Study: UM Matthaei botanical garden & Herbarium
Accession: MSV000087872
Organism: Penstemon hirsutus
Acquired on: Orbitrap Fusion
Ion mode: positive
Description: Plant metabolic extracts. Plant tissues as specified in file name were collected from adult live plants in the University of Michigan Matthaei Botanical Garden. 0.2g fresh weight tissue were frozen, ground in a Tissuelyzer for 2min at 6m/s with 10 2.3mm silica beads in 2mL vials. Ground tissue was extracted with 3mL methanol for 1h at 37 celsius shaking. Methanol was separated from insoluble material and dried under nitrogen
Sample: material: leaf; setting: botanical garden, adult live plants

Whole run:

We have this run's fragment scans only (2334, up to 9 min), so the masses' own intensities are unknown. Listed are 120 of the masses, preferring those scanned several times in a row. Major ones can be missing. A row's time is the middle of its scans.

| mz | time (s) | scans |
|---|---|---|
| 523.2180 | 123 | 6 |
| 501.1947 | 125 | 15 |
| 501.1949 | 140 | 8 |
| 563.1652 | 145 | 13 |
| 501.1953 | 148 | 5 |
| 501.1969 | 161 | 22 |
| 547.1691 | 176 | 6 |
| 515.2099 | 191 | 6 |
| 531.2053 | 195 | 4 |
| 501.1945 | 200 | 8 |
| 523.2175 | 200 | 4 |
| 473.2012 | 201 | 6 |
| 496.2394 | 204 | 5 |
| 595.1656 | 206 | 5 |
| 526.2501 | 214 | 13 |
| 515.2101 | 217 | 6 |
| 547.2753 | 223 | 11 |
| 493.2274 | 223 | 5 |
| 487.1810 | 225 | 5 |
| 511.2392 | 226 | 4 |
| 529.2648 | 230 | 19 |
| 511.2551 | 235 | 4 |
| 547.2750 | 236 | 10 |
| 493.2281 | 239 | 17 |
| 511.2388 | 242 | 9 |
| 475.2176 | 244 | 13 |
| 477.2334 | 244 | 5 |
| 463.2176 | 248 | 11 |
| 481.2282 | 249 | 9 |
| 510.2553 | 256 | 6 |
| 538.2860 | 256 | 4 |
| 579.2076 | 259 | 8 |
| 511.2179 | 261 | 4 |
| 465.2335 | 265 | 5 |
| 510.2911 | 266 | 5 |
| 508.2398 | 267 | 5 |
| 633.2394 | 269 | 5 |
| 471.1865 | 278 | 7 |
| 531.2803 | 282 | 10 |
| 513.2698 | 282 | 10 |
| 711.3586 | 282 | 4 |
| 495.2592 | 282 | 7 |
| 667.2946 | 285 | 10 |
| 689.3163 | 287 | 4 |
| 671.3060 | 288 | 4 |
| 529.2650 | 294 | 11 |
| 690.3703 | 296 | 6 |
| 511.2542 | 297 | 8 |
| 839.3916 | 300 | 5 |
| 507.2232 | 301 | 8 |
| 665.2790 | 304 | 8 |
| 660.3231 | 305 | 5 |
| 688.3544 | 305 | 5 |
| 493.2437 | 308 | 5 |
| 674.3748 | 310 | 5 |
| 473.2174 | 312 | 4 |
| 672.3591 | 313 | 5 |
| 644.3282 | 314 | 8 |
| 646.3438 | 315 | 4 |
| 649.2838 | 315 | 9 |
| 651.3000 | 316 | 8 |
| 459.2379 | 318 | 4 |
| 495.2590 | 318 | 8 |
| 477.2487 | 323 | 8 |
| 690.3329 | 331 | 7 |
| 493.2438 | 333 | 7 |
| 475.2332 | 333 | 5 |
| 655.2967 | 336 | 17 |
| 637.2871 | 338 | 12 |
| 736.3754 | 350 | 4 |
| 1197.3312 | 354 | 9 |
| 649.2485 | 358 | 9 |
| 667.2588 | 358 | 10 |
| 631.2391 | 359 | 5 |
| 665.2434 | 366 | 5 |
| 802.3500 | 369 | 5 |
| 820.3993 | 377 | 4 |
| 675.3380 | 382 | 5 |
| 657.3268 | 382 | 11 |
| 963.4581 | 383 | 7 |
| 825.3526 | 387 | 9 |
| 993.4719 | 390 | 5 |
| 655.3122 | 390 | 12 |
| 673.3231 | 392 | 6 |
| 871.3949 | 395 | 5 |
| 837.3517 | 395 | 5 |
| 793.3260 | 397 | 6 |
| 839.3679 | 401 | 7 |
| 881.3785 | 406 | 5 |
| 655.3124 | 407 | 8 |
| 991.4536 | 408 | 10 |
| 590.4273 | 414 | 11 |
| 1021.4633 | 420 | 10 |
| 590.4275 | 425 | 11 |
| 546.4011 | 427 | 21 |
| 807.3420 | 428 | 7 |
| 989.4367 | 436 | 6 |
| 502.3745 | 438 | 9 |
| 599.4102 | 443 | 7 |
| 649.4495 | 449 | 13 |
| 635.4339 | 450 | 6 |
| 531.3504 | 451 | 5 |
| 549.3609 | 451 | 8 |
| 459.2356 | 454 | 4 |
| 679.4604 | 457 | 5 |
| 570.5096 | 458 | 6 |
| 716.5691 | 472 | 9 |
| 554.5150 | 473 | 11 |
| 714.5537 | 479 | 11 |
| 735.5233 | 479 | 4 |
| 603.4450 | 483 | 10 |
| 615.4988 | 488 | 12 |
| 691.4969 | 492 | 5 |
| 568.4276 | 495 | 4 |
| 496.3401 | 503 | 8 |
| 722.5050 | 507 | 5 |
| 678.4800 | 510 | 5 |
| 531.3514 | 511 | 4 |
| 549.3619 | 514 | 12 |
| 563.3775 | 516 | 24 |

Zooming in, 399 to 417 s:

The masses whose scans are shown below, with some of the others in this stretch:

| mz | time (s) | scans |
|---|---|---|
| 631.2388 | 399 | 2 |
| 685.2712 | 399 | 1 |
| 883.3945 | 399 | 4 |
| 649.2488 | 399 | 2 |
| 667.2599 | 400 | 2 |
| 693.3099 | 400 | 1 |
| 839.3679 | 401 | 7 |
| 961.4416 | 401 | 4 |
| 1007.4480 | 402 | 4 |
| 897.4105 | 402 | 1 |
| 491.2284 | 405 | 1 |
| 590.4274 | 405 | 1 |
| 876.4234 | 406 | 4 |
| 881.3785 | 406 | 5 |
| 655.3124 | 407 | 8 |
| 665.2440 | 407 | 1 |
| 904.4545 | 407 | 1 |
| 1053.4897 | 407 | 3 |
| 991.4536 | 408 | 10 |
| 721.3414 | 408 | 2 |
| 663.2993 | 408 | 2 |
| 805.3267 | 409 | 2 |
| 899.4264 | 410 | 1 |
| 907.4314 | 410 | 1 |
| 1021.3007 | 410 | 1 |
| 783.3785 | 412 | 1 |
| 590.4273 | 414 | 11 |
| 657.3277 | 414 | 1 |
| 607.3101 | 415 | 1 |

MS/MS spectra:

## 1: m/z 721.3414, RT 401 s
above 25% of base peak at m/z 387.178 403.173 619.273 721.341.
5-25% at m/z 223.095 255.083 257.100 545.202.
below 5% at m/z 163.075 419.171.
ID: Likely formula C35H54O14 ([M+Na]+, ion C35H54NaO14+).
Fragment ions: 223.095 C10H16NaO4+; 255.083 C10H16NaO6+; 257.100 C10H18NaO6+; 387.178 C20H28NaO6+; 403.173 C20H28NaO7+; 419.171 C22H27O8+; 545.202 C26H34NaO11+; 721.341 precursor

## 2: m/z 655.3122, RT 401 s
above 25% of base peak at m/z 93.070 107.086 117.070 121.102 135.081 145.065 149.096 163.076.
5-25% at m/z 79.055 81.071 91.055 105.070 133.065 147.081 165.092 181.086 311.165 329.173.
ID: Tentative composition C36H47O11+. This ion alone may not settle the call.
Fragment ions: 79.055 C6H7+; 81.071 C6H9+; 91.055 C7H7+; 93.070 C7H9+; 105.070 C8H9+; 107.086 C8H11+; 117.070 C9H9+; 133.065 C9H9O+; 145.065 C10H9O+; 181.086 C10H13O3+; 311.165 C20H23O3+

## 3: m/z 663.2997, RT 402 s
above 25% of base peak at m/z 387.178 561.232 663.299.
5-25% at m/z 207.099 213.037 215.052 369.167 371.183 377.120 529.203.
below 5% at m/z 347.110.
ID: Likely formula C32H48O13 ([M+Na]+, ion C32H48NaO13+). Likely class: Prenol lipids.
Fragment ions: 207.099 C10H16NaO3+; 213.037 C7H10NaO6+; 215.052 C7H12NaO6+; 347.110 C16H20NaO7+; 369.167 C20H26NaO5+; 371.183 C20H28NaO5+; 377.120 C17H22NaO8+; 387.178 C20H28NaO6+; 529.203 C26H34NaO10+; 663.299 precursor

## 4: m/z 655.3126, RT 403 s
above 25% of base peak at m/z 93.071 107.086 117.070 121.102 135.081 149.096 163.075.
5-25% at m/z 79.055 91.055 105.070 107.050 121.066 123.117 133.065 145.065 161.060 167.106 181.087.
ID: Tentative composition C36H47O11+. This ion alone may not settle the call.
Fragment ions: 79.055 C6H7+; 91.055 C7H7+; 93.071 C7H9+; 105.070 C8H9+; 107.050 C7H7O+; 107.086 C8H11+; 117.070 C9H9+; 121.066 C8H9O+; 123.117 C9H15+; 133.065 C9H9O+; 145.065 C10H9O+; 161.060 C10H9O2+; 181.087 C10H13O3+

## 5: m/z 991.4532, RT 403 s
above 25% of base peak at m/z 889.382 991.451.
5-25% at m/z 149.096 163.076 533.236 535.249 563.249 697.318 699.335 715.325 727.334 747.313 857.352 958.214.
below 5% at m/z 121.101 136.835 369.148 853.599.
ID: Tentative composition C48H72NaO20+. This ion alone may not settle the call.
Fragment ions: 697.318 C36H50NaO12+; 991.451 precursor

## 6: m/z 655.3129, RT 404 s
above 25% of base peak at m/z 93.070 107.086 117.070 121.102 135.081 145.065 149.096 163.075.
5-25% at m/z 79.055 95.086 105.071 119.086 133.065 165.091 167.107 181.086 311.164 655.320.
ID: Tentative composition C36H47O11+. This ion alone may not settle the call.
Fragment ions: 79.055 C6H7+; 93.070 C7H9+; 95.086 C7H11+; 105.071 C8H9+; 107.086 C8H11+; 117.070 C9H9+; 119.086 C9H11+; 133.065 C9H9O+; 145.065 C10H9O+; 181.086 C10H13O3+; 311.164 C20H23O3+

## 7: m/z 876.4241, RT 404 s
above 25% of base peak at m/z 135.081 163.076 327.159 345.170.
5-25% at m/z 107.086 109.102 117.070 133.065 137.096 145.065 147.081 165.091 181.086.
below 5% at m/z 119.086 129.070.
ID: Tentative composition C41H66NO19+.
Fragment ions: 107.086 C8H11+; 109.102 C8H13+; 117.070 C9H9+; 119.086 C9H11+; 129.070 C10H9+; 133.065 C9H9O+; 137.096 C9H13O+; 145.065 C10H9O+; 181.086 C10H13O3+; 327.159 C20H23O4+; 345.170 C20H25O5+

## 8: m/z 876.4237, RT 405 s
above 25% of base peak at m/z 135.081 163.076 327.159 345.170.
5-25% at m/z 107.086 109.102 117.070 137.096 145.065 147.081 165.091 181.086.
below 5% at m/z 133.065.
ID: Tentative composition C41H66NO19+.
Fragment ions: 107.086 C8H11+; 109.102 C8H13+; 117.070 C9H9+; 133.065 C9H9O+; 137.096 C9H13O+; 145.065 C10H9O+; 181.086 C10H13O3+; 327.159 C20H23O4+; 345.170 C20H25O5+

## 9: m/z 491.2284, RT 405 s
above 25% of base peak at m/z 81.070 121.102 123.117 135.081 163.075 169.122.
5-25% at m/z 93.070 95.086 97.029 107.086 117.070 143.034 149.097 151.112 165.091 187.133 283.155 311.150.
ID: Tentative composition C26H35O9+.
Fragment ions: 81.070 C6H9+; 93.070 C7H9+; 95.086 C7H11+; 97.029 C5H5O2+; 107.086 C8H11+; 117.070 C9H9+; 123.117 C9H15+; 143.034 C6H7O4+; 151.112 C10H15O+; 169.122 C10H17O2+; 187.133 C10H19O3+; 283.155 C15H23O5+; 311.150 C16H23O6+

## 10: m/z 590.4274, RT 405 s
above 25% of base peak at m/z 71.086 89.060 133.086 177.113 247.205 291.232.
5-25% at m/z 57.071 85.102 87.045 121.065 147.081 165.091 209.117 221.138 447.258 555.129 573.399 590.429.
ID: Tentatively CCCCCCCCCc1ccc(OCCOCCOCCOCCOCCOCCOCCOCCO)cc1 or a related isomer (C31H56O9, [M+NH4]+). Likely class: Phenol ethers.
Structure candidates for C31H56O9 [M+NH4]+, most likely first: CCCCCCCCCc1ccc(OCCOCCOCCOCCOCCOCCOCCOCCO)cc1: 30%; CCCCCCC(C)(C)c1ccc(OCCOCCOCCOCCOCCOCCOCCOCCO)cc1: 20%; not listed: 50%
Fragment ions: 57.071 C4H9+; 71.086 C5H11+; 85.102 C6H13+; 87.045 C4H7O2+; 121.065 C8H9O+; 209.117 C12H17O3+; 247.205 C17H27O+; 291.232 C19H31O2+; 447.258 C22H39O9+; 573.399 C31H57O9+; 590.429 precursor

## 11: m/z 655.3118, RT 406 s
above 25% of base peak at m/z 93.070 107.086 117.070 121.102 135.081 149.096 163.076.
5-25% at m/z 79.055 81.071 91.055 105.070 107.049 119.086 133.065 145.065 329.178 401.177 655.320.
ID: Tentative composition C36H47O11+. This ion alone may not settle the call.
Fragment ions: 79.055 C6H7+; 81.071 C6H9+; 91.055 C7H7+; 93.070 C7H9+; 105.070 C8H9+; 107.049 C7H7O+; 107.086 C8H11+; 117.070 C9H9+; 119.086 C9H11+; 133.065 C9H9O+; 145.065 C10H9O+; 401.177 C26H25O4+

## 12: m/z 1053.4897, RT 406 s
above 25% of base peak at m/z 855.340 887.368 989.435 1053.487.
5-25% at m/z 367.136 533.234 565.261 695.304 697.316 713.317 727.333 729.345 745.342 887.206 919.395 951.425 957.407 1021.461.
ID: Tentative composition C50H78NaO22+. This ion alone may not settle the call.
Fragment ions: 367.136 C16H24NaO8+; 695.304 C36H48NaO12+; 697.316 C27H53O20+; 727.333 C37H52NaO13+; 919.395 C44H64NaO19+; 1021.461 C49H74NaO21+; 1053.487 precursor

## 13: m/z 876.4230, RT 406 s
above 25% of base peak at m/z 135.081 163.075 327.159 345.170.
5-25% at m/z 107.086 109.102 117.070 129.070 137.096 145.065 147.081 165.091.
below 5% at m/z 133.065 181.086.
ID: Tentative composition C41H66NO19+.
Fragment ions: 107.086 C8H11+; 109.102 C8H13+; 117.070 C9H9+; 129.070 C10H9+; 133.065 C9H9O+; 137.096 C9H13O+; 145.065 C10H9O+; 181.086 C10H13O3+; 327.159 C20H23O4+; 345.170 C20H25O5+

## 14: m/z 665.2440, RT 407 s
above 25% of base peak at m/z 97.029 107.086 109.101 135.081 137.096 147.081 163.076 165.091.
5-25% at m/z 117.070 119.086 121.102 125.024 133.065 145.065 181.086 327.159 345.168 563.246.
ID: Tentative composition C32H41O15+.
Fragment ions: 97.029 C5H5O2+; 107.086 C8H11+; 109.101 C8H13+; 117.070 C9H9+; 119.086 C9H11+; 125.024 C6H5O3+; 133.065 C9H9O+; 137.096 C9H13O+; 145.065 C10H9O+; 181.086 C10H13O3+; 327.159 C20H23O4+

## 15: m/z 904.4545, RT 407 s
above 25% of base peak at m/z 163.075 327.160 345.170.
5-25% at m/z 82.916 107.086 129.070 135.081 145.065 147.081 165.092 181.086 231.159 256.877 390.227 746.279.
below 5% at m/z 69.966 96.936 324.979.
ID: Small ions: 129.070 C10H9+, 107.086 C8H11+. Formula: undetermined. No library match.

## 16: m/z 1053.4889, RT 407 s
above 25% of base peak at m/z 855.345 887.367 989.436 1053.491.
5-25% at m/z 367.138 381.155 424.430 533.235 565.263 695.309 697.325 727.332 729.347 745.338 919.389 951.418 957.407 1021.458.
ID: Tentative composition C50H78NaO22+. This ion alone may not settle the call.
Fragment ions: 381.155 C19H25O8+; 695.309 C29H52NaO17+; 727.332 C37H52NaO13+; 855.345 C35H60NaO22+; 951.418 C45H68NaO20+; 1021.458 C49H74NaO21+; 1053.491 precursor

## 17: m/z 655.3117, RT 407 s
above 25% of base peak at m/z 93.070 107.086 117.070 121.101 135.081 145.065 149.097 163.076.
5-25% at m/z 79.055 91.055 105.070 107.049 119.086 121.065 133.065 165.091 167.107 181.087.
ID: Tentative formulas, best first: C36H47O11+ 0.73. If right, neutral C36H46O11, [M+H]+. Assuming C36H47O11+: assigned product ions: 145.065 C10H9O+, 133.065 C9H9O+, 121.065 C8H9O+, 119.086 C9H11+, 117.070 C9H9+, 107.086 C8H11+, 107.049 C7H7O+, 105.070 C8H9+, 93.070 C7H9+, 91.055 C7H7+, 79.055 C6H7+. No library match.

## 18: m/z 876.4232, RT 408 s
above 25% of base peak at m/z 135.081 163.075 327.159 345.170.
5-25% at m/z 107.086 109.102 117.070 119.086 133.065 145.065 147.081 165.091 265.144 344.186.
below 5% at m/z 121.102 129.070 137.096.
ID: Tentative composition C41H66NO19+.
Fragment ions: 107.086 C8H11+; 109.102 C8H13+; 117.070 C9H9+; 119.086 C9H11+; 129.070 C10H9+; 133.065 C9H9O+; 137.096 C9H13O+; 145.065 C10H9O+; 265.144 C15H21O4+; 327.159 C20H23O4+; 344.186 C20H26NO4+; 345.170 C20H25O5+

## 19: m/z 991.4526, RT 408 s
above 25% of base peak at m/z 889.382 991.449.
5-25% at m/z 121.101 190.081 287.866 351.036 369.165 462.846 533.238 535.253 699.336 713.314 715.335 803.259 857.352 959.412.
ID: Tentative composition C48H72NaO20+. This ion alone may not settle the call.
Fragment ions: 351.036 C15H11O10+; 369.165 C29H21+; 991.449 precursor

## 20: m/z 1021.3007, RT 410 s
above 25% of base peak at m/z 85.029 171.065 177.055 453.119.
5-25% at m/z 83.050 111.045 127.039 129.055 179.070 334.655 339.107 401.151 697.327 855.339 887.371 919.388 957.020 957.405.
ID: Small ions: 129.055 C6H9O3+, 111.045 C6H7O2+, 85.029 C4H5O2+, 83.050 C5H7O+. Formula: undetermined. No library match.

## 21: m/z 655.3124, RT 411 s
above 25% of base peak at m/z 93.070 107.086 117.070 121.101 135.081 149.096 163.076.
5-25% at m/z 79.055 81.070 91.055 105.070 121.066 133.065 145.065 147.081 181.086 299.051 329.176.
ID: Tentative formulas, best first: C36H47O11+ 0.57. If right, neutral C36H46O11, [M+H]+. Assuming C36H47O11+: fragment formulas: 329.176 C20H25O4+, 181.086 C10H13O3+, 145.065 C10H9O+, 133.065 C9H9O+, 121.066 C8H9O+, 117.070 C9H9+, 107.086 C8H11+, 105.070 C8H9+, 93.070 C7H9+, 91.055 C7H7+, 81.070 C6H9+, 79.055 C6H7+. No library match.

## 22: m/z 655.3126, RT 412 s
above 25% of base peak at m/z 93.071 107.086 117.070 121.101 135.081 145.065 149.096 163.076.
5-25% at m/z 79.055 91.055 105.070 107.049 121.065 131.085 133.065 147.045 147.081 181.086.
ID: Small ions: 131.085 C10H11+, 121.065 C8H9O+, 117.070 C9H9+, 107.086 C8H11+, 107.049 C7H7O+, 105.070 C8H9+, 93.071 C7H9+, 91.055 C7H7+, 79.055 C6H7+. Tentative formulas, best first: C36H47O11+ 0.48; C40H44N2NaO5+ 0.18. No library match.

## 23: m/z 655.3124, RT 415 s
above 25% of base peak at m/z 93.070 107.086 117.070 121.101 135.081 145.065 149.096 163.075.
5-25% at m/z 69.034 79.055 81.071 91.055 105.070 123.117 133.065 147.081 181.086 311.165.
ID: Tentative formulas, best first: C36H47O11+ 0.51. If right, neutral C36H46O11, [M+H]+. Assuming C36H47O11+: fragments: 311.165 C20H23O3+, 181.086 C10H13O3+, 145.065 C10H9O+, 133.065 C9H9O+, 123.117 C9H15+, 117.070 C9H9+, 107.086 C8H11+, 105.070 C8H9+, 93.070 C7H9+, 91.055 C7H7+, 81.071 C6H9+, 79.055 C6H7+, 69.034 C4H5O+. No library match.

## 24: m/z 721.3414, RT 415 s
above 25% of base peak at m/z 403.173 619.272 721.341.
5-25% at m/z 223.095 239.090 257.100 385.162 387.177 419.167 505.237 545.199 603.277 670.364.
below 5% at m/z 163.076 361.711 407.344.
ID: Likely formula C35H54O14 ([M+Na]+, ion C35H54NaO14+).
Fragment ions: 223.095 C10H16NaO4+; 239.090 C10H16NaO5+; 257.100 C10H18NaO6+; 385.162 C20H26NaO6+; 387.177 C20H28NaO6+; 419.167 C20H28NaO8+; 545.199 C26H34NaO11+; 603.277 C30H44NaO11+; 721.341 precursor

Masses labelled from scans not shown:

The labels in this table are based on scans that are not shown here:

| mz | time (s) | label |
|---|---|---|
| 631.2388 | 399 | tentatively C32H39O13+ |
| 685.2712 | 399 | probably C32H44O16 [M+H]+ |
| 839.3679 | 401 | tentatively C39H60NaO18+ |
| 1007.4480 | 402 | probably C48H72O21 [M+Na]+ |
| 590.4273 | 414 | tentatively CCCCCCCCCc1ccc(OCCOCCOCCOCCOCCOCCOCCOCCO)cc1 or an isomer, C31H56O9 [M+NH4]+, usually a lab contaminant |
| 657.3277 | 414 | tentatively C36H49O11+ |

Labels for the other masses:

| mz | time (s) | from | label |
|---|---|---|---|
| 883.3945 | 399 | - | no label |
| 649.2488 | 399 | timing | probably [M+H-2H2O]+ of the molecule that gives 685.2712 (C32H44O16) |
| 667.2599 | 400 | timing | probably [M+H-H2O]+ of the molecule that gives 685.2712 (C32H44O16) |
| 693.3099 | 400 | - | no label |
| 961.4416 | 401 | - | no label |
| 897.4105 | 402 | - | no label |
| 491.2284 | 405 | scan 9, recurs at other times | tentatively C26H35O9+ (perhaps background, or a peak's tail) |
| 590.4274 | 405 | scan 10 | tentatively CCCCCCCCCc1ccc(OCCOCCOCCOCCOCCOCCOCCOCCO)cc1 or an isomer, C31H56O9 [M+NH4]+, usually a lab contaminant |
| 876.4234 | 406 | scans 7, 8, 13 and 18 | tentatively C41H66NO19+ |
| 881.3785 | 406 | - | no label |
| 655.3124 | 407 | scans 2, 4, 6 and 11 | tentatively C36H47O11+ |
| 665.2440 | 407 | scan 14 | tentatively C32H41O15+ |
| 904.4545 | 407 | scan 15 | no label |
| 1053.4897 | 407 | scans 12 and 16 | tentatively C50H78NaO22+ |
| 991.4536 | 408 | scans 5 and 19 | tentatively C48H72NaO20+ |
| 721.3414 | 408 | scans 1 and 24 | probably C35H54O14 [M+Na]+ |
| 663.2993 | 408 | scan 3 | probably C32H48O13 [M+Na]+ |
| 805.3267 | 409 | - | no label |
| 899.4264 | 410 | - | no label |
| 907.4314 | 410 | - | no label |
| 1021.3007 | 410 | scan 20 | no label |
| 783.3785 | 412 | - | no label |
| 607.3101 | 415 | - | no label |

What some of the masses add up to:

- At 399 s, 3 masses probably come from one molecule, C32H44O16: 685.2712 [M+H]+, 667.2599 [M+H-H2O]+ and 649.2488 [M+H-2H2O]+.